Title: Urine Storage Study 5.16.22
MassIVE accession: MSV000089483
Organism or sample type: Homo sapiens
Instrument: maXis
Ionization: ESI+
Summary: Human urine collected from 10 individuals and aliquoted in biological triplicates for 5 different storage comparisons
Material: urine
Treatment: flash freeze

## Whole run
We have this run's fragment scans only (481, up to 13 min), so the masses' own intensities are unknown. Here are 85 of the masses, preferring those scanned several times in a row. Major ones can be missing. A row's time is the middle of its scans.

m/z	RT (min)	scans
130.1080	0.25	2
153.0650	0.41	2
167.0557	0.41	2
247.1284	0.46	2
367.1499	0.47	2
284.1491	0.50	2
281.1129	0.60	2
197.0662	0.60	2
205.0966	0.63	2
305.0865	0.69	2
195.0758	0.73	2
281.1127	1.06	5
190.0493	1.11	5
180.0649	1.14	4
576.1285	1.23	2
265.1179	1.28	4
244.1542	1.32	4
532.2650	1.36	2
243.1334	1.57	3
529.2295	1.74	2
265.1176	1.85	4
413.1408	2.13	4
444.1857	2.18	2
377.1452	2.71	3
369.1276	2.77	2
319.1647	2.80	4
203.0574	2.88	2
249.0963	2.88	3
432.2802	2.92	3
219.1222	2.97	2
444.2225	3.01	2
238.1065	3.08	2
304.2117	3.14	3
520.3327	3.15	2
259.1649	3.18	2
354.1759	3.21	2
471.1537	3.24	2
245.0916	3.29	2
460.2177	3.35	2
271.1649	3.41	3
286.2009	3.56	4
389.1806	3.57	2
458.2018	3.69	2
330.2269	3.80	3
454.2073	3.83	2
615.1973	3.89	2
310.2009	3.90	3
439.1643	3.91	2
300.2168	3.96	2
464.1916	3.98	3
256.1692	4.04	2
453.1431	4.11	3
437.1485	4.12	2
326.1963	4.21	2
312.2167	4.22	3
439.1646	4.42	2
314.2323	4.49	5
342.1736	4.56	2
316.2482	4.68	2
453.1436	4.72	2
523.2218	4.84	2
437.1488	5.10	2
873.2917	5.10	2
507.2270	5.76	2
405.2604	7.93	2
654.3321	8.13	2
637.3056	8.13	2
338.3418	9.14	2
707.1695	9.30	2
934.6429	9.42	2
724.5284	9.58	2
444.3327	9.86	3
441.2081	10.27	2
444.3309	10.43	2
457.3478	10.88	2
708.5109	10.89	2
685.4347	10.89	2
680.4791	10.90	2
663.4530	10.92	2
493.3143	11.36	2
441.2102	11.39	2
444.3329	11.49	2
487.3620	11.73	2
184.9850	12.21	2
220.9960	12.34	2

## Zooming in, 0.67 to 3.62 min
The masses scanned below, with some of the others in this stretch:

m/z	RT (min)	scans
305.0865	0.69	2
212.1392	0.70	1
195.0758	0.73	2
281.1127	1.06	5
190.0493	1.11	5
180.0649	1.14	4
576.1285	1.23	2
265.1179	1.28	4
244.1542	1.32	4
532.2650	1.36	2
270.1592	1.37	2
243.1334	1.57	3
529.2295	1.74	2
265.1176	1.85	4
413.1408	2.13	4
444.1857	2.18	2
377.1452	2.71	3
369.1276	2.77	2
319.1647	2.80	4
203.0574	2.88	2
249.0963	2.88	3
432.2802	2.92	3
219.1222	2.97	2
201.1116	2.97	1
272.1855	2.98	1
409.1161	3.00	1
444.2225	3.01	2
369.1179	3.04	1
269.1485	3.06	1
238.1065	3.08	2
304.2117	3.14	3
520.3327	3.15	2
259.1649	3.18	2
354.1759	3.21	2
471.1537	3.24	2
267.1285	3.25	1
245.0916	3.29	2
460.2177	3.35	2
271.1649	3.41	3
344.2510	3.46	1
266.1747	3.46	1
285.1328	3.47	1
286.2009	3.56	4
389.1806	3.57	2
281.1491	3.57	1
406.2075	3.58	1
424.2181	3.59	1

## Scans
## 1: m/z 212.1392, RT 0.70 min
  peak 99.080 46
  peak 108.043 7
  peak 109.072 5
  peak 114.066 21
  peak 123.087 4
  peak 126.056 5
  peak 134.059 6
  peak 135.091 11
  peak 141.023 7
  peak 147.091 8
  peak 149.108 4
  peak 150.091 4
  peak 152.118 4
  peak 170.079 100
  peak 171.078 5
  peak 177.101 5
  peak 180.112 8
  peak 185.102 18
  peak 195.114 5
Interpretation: Ion formula probably C10H18N3O2+. Some main peaks are unassigned, so the spectrum may be mixed.

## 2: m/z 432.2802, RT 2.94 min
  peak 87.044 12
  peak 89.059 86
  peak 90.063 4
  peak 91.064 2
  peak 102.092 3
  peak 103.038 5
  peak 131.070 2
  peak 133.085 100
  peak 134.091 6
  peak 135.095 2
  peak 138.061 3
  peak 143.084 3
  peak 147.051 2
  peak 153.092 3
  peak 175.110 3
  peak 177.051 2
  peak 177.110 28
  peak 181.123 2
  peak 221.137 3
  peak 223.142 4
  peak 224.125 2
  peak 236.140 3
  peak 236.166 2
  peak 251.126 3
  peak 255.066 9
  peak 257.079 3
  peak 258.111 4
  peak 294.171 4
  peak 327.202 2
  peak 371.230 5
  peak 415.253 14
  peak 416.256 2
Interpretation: Likely Nonaethylene glycol, OCCOCCOCCOCCOCCOCCOCCOCCOCCO (C18H38O10, [M+NH4]+). Likely class: Organooxygen compounds.
Structure candidates for C18H38O10 [M+NH4]+, most likely first:
  0.85 Nonaethylene glycol, OCCOCCOCCOCCOCCOCCOCCOCCOCCO
  0.15 none of these
Fragment ions:
  415.253: C18H39O10+
  177.110: C8H17O4+ (*CCOCCOCCOCCO)
  133.085: C6H13O3+ (*CCOCCOCCO)
  103.038: C4H7O3+
  89.059: C4H9O2+ (*CCOCCO)
  87.044: C4H7O2+

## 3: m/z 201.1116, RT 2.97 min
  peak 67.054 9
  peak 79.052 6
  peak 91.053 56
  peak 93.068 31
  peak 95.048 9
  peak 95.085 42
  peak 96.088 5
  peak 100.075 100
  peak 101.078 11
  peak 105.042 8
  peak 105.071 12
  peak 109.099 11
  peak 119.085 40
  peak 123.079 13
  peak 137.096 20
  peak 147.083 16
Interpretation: Ion formula C10H17O4+; adduct and structure open. Another ion of the same compound would help confirm this.
Fragment ions:
  137.096: C9H13O+
  119.085: C9H11+
  95.085: C7H11+
  95.048: C6H7O+
  93.068: C7H9+
  91.053: C7H7+
  67.054: C5H7+

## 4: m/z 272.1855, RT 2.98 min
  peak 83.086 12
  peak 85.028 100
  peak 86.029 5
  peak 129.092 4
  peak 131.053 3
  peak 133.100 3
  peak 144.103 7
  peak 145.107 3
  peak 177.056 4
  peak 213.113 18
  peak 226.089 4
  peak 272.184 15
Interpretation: Ion formula C14H26NO4+; adduct and structure open. Likely class: Fatty Acyls. This scan alone may not settle the call.
Fragment ions:
  272.184: C14H26NO4+ (precursor)
  85.028: C4H5O2+

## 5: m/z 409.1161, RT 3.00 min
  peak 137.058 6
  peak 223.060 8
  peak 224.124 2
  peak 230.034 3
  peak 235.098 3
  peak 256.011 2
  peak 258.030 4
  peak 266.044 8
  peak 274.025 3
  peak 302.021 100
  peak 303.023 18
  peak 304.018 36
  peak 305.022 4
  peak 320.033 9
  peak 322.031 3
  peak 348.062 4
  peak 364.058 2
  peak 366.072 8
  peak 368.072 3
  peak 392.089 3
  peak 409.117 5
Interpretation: Ion formula probably C19H22ClN2O6+. Some main peaks are unassigned, so the spectrum may be mixed.

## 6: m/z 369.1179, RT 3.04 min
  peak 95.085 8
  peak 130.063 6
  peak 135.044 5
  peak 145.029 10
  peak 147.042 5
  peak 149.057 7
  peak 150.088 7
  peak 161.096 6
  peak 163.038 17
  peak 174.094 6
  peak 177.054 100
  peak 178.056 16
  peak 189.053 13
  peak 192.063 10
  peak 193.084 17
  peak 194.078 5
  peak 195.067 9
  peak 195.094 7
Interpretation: [M+H]+ of C17H20O9; probably 3-O-Feruloylquinic acid, COc1cc(C=CC(=O)OC2CC(O)(C(=O)O)CC(O)C2O)ccc1O or a near isomer. Likely class: Organooxygen compounds.
Structure candidates for C17H20O9 [M+H]+, most likely first:
  0.49 3-O-Feruloylquinic acid, COc1cc(C=CC(=O)OC2CC(O)(C(=O)O)CC(O)C2O)ccc1O
  0.13 Methyl chlorogenate, COC(=O)C1(O)CC(O)C(O)C(OC(=O)C=Cc2ccc(O)c(O)c2)C1
  0.12 COc1ccc(C=CC(=O)OC2CC(O)(C(=O)O)CC(O)C2O)cc1O
  0.08 COc1ccc(C=CC(=O)OC2C(O)CC(O)(C(=O)O)CC2O)cc1O
  0.18 none of these
Fragment ions:
  189.053: C11H9O3+
  177.054: C10H9O3+
  163.038: C9H7O3+
  161.096: C11H13O+
  135.044: C8H7O2+
  95.085: C7H11+

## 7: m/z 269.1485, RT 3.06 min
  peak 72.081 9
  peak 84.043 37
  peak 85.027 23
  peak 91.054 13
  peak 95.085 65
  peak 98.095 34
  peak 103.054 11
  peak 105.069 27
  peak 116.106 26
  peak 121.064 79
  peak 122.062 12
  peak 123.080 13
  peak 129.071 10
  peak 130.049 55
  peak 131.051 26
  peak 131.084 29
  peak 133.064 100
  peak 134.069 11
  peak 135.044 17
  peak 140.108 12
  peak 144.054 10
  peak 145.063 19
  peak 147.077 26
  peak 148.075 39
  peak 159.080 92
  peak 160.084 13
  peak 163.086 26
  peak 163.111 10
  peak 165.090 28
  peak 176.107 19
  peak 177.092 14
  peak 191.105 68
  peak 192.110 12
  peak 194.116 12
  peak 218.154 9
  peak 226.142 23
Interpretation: Ion formula probably C13H21N2O4+. This scan alone may not settle the call.
Fragment ions:
  226.142: C12H20NO3+
  194.116: C11H16NO2+
  191.105: C12H15O2+
  165.090: C10H13O2+
  163.111: C11H15O+
  163.086: C9H11N2O+
  159.080: C11H11O+
  148.075: C9H10NO+
  135.044: C8H7O2+
  133.064: C9H9O+
  130.049: C5H8NO3+
  123.080: C8H11O+
  121.064: C8H9O+
  116.106: C6H14NO+
  105.069: C8H9+
  103.054: C8H7+
  95.085: C7H11+
  91.054: C7H7+
  85.027: C4H5O2+
  84.043: C4H6NO+
  72.081: C4H10N+

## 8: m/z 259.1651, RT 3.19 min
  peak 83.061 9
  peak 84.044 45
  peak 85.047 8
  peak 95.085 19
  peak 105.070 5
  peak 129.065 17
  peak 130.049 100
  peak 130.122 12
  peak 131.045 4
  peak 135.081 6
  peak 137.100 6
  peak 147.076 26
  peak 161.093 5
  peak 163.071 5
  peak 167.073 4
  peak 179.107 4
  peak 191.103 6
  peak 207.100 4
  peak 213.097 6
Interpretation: Tentatively 4-methylhexanoylglutamine, CCC(C)CCC(=O)NC(CCC(N)=O)C(=O)O or a related isomer (C12H22N2O4, [M+H]+). Likely class: Carboxylic acids and derivatives.
Fragment ions:
  191.103: C7H15N2O4+
  163.071: C5H11N2O4+
  147.076: C5H11N2O3+
  130.122: C7H16NO+
  130.049: C5H8NO3+
  129.065: C5H9N2O2+
  105.070: C8H9+
  95.085: C7H11+
  84.044: C4H6NO+

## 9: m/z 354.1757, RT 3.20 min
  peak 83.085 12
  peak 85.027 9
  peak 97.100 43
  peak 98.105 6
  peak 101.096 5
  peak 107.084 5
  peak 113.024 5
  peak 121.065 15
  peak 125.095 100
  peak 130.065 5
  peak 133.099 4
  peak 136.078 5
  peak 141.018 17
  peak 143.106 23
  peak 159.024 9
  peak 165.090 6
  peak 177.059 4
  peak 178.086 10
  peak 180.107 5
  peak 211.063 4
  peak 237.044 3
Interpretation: Ion formula probably C14H28NO9+.
Fragment ions:
  178.086: C10H12NO2+
  165.090: C10H13O2+
  143.106: C8H15O2+
  141.018: C6H5O4+
  125.095: C8H13O+
  121.065: C8H9O+
  113.024: C5H5O3+
  101.096: C6H13O+
  97.100: C7H13+
  83.085: C6H11+

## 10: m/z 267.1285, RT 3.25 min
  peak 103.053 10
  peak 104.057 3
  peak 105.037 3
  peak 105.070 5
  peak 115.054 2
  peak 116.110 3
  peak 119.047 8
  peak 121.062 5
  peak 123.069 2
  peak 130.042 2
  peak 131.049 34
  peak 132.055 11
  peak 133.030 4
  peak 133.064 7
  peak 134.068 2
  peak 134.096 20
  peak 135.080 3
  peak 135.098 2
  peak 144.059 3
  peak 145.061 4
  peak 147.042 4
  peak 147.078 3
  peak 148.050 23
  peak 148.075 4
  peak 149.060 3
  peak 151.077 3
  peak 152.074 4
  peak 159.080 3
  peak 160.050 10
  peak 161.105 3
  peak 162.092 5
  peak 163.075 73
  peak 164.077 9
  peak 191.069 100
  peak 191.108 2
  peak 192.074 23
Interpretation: Low-mass fragments fit 134.096 C9H12N+.

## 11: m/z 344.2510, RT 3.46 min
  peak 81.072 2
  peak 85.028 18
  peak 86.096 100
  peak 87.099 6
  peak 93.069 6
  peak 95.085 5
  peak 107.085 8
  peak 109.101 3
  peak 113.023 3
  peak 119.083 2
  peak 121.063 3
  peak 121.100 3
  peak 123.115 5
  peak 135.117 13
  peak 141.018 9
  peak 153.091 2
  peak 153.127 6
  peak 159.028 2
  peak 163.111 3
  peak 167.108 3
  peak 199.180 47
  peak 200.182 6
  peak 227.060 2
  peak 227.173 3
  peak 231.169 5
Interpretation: Low-mass fragments fit 141.018 C6H5O4+, 135.117 C10H15+, 107.085 C8H11+, 93.069 C7H9+, 86.096 C5H12N+, 85.028 C4H5O2+. Commonly read as 86.096 (leucine or isoleucine immonium), though other structures fit.

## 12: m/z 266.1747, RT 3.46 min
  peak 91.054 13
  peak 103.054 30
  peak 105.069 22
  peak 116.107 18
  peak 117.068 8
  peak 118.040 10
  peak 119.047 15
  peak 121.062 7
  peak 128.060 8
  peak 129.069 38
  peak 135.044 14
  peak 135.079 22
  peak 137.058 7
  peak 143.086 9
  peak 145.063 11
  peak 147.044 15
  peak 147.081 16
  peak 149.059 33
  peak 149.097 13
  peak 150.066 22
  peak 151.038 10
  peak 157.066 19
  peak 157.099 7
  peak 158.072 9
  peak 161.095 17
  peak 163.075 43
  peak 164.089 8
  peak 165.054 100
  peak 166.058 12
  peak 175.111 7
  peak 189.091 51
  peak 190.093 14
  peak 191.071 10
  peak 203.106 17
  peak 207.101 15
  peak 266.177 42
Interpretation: [M+H]+ of C15H23NO3; probably oxprenolol, C=CCOc1ccccc1OCC(O)CNC(C)C or a near isomer.
Structure candidates for C15H23NO3 [M+H]+, most likely first:
  0.43 oxprenolol, C=CCOc1ccccc1OCC(O)CNC(C)C
  0.12 4-Hydroxy-alprenolol, C=CCc1cc(O)ccc1OCC(O)CNC(C)C
  0.45 none of these
Fragment ions:
  207.101: C12H15O3+
  203.106: C13H15O2+
  189.091: C12H13O2+
  175.111: C12H15O+
  165.054: C9H9O3+
  163.075: C10H11O2+
  161.095: C11H13O+
  151.038: C8H7O3+
  150.066: C9H10O2+•
  149.059: C9H9O2+
  143.086: C11H11+
  137.058: C8H9O2+
  129.069: C10H9+
  118.040: C8H6O+•
  116.107: C6H14NO+
  105.069: C8H9+
  103.054: C8H7+
  91.054: C7H7+

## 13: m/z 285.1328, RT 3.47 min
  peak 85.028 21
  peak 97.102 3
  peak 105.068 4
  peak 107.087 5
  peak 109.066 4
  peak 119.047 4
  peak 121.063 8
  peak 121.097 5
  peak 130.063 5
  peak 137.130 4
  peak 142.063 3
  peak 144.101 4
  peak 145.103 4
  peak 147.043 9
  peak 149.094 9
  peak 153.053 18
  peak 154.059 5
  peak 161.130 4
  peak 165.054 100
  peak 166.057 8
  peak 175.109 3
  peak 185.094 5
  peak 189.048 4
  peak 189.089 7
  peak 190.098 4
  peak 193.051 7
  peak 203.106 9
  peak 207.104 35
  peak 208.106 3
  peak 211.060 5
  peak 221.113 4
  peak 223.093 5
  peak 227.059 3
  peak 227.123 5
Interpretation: Ion C14H21O6+, likely [M+H]+ of C14H20O6; structure open. This scan alone may not settle the call.
Fragment ions:
  203.106: C13H15O2+
  189.089: C12H13O2+
  185.094: C13H13O+
  165.054: C9H9O3+
  153.053: C8H9O3+
  149.094: C10H13O+
  147.043: C9H7O2+
  85.028: C4H5O2+

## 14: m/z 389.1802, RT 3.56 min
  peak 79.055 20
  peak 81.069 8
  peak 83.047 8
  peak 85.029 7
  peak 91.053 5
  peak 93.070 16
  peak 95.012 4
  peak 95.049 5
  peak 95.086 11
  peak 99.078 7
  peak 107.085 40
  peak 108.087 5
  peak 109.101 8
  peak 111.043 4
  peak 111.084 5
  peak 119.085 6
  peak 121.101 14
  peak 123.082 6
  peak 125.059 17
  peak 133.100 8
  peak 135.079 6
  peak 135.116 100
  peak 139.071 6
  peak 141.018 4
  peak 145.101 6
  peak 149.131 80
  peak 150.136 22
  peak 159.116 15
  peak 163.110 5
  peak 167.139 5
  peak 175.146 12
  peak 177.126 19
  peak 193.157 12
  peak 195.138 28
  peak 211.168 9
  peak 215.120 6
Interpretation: Ion formula probably C18H29O9+.
Fragment ions:
  211.168: C13H23O2+
  195.138: C12H19O2+
  193.157: C13H21O+
  177.126: C12H17O+
  175.146: C13H19+
  159.116: C12H15+
  149.131: C11H17+
  145.101: C11H13+
  141.018: C6H5O4+
  135.116: C10H15+
  135.079: C9H11O+
  133.100: C10H13+
  125.059: C7H9O2+
  121.101: C9H13+
  119.085: C9H11+
  111.043: C6H7O2+
  109.101: C8H13+
  107.085: C8H11+
  95.049: C6H7O+
  95.012: C5H3O2+
  93.070: C7H9+
  91.053: C7H7+
  85.029: C4H5O2+
  81.069: C6H9+

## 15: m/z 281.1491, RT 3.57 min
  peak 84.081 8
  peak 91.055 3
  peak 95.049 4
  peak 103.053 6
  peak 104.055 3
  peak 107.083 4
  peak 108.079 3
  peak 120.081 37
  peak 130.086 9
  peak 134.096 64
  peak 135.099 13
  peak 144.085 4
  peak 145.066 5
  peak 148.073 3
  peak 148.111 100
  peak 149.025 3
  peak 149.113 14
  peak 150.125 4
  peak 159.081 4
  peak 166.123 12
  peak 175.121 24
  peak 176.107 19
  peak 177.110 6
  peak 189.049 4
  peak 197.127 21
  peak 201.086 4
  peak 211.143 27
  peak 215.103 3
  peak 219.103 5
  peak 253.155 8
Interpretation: Ion C14H21N2O4+, likely [M+H]+ of C14H20N2O4; structure open.
Structure candidates for C14H20N2O4 [M+H]+, most likely first:
  0.17 CC(=O)NC(CCCCn1c(C)ccc1C=O)C(=O)O (in silico)
  0.83 none of these
Fragment ions:
  211.143: C11H19N2O2+
  201.086: C8H13N2O4+
  197.127: C10H17N2O2+
  176.107: C11H14NO+
  148.111: C10H14N+
  134.096: C9H12N+
  130.086: C6H12NO2+
  120.081: C8H10N+
  84.081: C5H10N+

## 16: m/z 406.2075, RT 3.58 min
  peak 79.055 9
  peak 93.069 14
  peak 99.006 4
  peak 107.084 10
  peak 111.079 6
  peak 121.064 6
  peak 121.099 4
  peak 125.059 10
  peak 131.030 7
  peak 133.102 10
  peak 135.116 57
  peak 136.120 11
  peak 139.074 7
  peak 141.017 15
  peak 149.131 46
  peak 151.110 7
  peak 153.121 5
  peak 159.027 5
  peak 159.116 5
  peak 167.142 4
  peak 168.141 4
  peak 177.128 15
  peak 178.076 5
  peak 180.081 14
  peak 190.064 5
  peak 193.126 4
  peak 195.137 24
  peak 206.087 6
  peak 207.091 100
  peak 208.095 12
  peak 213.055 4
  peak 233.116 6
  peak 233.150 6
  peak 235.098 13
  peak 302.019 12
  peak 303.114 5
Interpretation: Ion C18H32NO9+, likely [M+NH4]+ of C18H28O9; structure open.
Fragment ions:
  195.137: C12H19O2+
  190.064: C14H8N+
  167.142: C11H19O+
  159.116: C12H15+
  149.131: C11H17+
  141.017: C6H5O4+
  139.074: C8H11O2+
  135.116: C10H15+
  133.102: C10H13+
  125.059: C7H9O2+
  121.064: C8H9O+
  111.079: C7H11O+
  107.084: C8H11+
  99.006: C4H3O3+
  93.069: C7H9+

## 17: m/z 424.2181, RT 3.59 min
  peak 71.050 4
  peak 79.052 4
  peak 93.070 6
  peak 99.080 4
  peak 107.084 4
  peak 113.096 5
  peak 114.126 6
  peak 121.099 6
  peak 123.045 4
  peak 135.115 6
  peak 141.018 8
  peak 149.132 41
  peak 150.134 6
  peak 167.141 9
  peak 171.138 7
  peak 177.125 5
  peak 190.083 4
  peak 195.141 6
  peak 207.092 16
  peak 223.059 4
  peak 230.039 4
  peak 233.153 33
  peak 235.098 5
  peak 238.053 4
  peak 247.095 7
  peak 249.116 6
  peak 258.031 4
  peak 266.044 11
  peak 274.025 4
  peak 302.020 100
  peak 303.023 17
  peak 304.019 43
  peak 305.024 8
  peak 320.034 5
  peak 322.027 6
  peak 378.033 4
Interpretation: Ion formula probably C18H34NO10+. Another ion of the same compound would help confirm this. Some main peaks are unassigned, so the spectrum may be mixed.

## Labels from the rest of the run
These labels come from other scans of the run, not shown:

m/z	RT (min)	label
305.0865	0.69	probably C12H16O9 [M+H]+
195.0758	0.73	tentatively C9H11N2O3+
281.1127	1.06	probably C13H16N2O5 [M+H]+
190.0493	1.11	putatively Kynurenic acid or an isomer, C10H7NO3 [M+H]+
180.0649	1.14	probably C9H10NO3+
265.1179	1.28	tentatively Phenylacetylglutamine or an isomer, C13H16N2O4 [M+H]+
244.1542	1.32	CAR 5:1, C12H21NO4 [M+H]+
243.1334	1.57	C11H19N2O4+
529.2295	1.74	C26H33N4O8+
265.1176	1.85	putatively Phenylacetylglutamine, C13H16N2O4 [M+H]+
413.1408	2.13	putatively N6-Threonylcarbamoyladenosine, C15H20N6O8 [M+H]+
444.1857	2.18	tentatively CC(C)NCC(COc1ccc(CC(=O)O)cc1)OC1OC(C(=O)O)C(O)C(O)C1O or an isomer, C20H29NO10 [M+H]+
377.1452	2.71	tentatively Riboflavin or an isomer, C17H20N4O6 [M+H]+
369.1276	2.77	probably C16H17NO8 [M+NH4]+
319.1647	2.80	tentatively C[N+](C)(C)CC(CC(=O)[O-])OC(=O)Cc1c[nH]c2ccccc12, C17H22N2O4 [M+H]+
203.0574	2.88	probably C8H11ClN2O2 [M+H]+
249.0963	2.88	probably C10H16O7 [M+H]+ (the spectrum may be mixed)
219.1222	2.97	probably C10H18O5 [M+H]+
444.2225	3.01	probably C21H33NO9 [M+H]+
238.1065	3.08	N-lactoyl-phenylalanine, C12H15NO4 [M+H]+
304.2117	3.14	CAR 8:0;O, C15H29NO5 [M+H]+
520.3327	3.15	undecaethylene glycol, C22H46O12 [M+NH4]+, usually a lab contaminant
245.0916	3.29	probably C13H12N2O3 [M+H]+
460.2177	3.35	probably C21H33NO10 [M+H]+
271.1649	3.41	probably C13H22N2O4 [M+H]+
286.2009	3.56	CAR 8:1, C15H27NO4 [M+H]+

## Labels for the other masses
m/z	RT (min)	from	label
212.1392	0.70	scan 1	tentatively C10H18N3O2+ (the spectrum may be mixed)
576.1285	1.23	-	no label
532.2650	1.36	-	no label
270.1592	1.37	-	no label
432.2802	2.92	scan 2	likely Nonaethylene glycol, C18H38O10 [M+NH4]+, usually a lab contaminant
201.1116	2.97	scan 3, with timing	probably [M+H-H2O]+ of the molecule that gives 219.1222 (C10H18O5)
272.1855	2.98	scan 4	probably C14H26NO4+
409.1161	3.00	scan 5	tentatively C19H22ClN2O6+ (the spectrum may be mixed)
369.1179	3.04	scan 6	likely 3-O-Feruloylquinic acid or an isomer, C17H20O9 [M+H]+
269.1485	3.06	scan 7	tentatively C13H21N2O4+
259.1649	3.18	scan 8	tentatively 4-methylhexanoylglutamine or an isomer, C12H22N2O4 [M+H]+
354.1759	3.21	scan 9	tentatively C14H28NO9+
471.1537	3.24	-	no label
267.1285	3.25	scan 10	no label
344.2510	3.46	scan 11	no label
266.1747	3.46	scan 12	likely oxprenolol or an isomer, C15H23NO3 [M+H]+
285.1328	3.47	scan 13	probably C14H20O6 [M+H]+
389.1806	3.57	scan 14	tentatively C18H29O9+
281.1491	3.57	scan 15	probably C14H20N2O4 [M+H]+
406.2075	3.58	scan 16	probably C18H28O9 [M+NH4]+
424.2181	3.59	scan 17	tentatively C18H34NO10+ (the spectrum may be mixed)

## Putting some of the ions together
- At 2.97 min, 2 masses probably come from one molecule, C10H18O5: 219.1222 [M+H]+ and 201.1116 [M+H-H2O]+.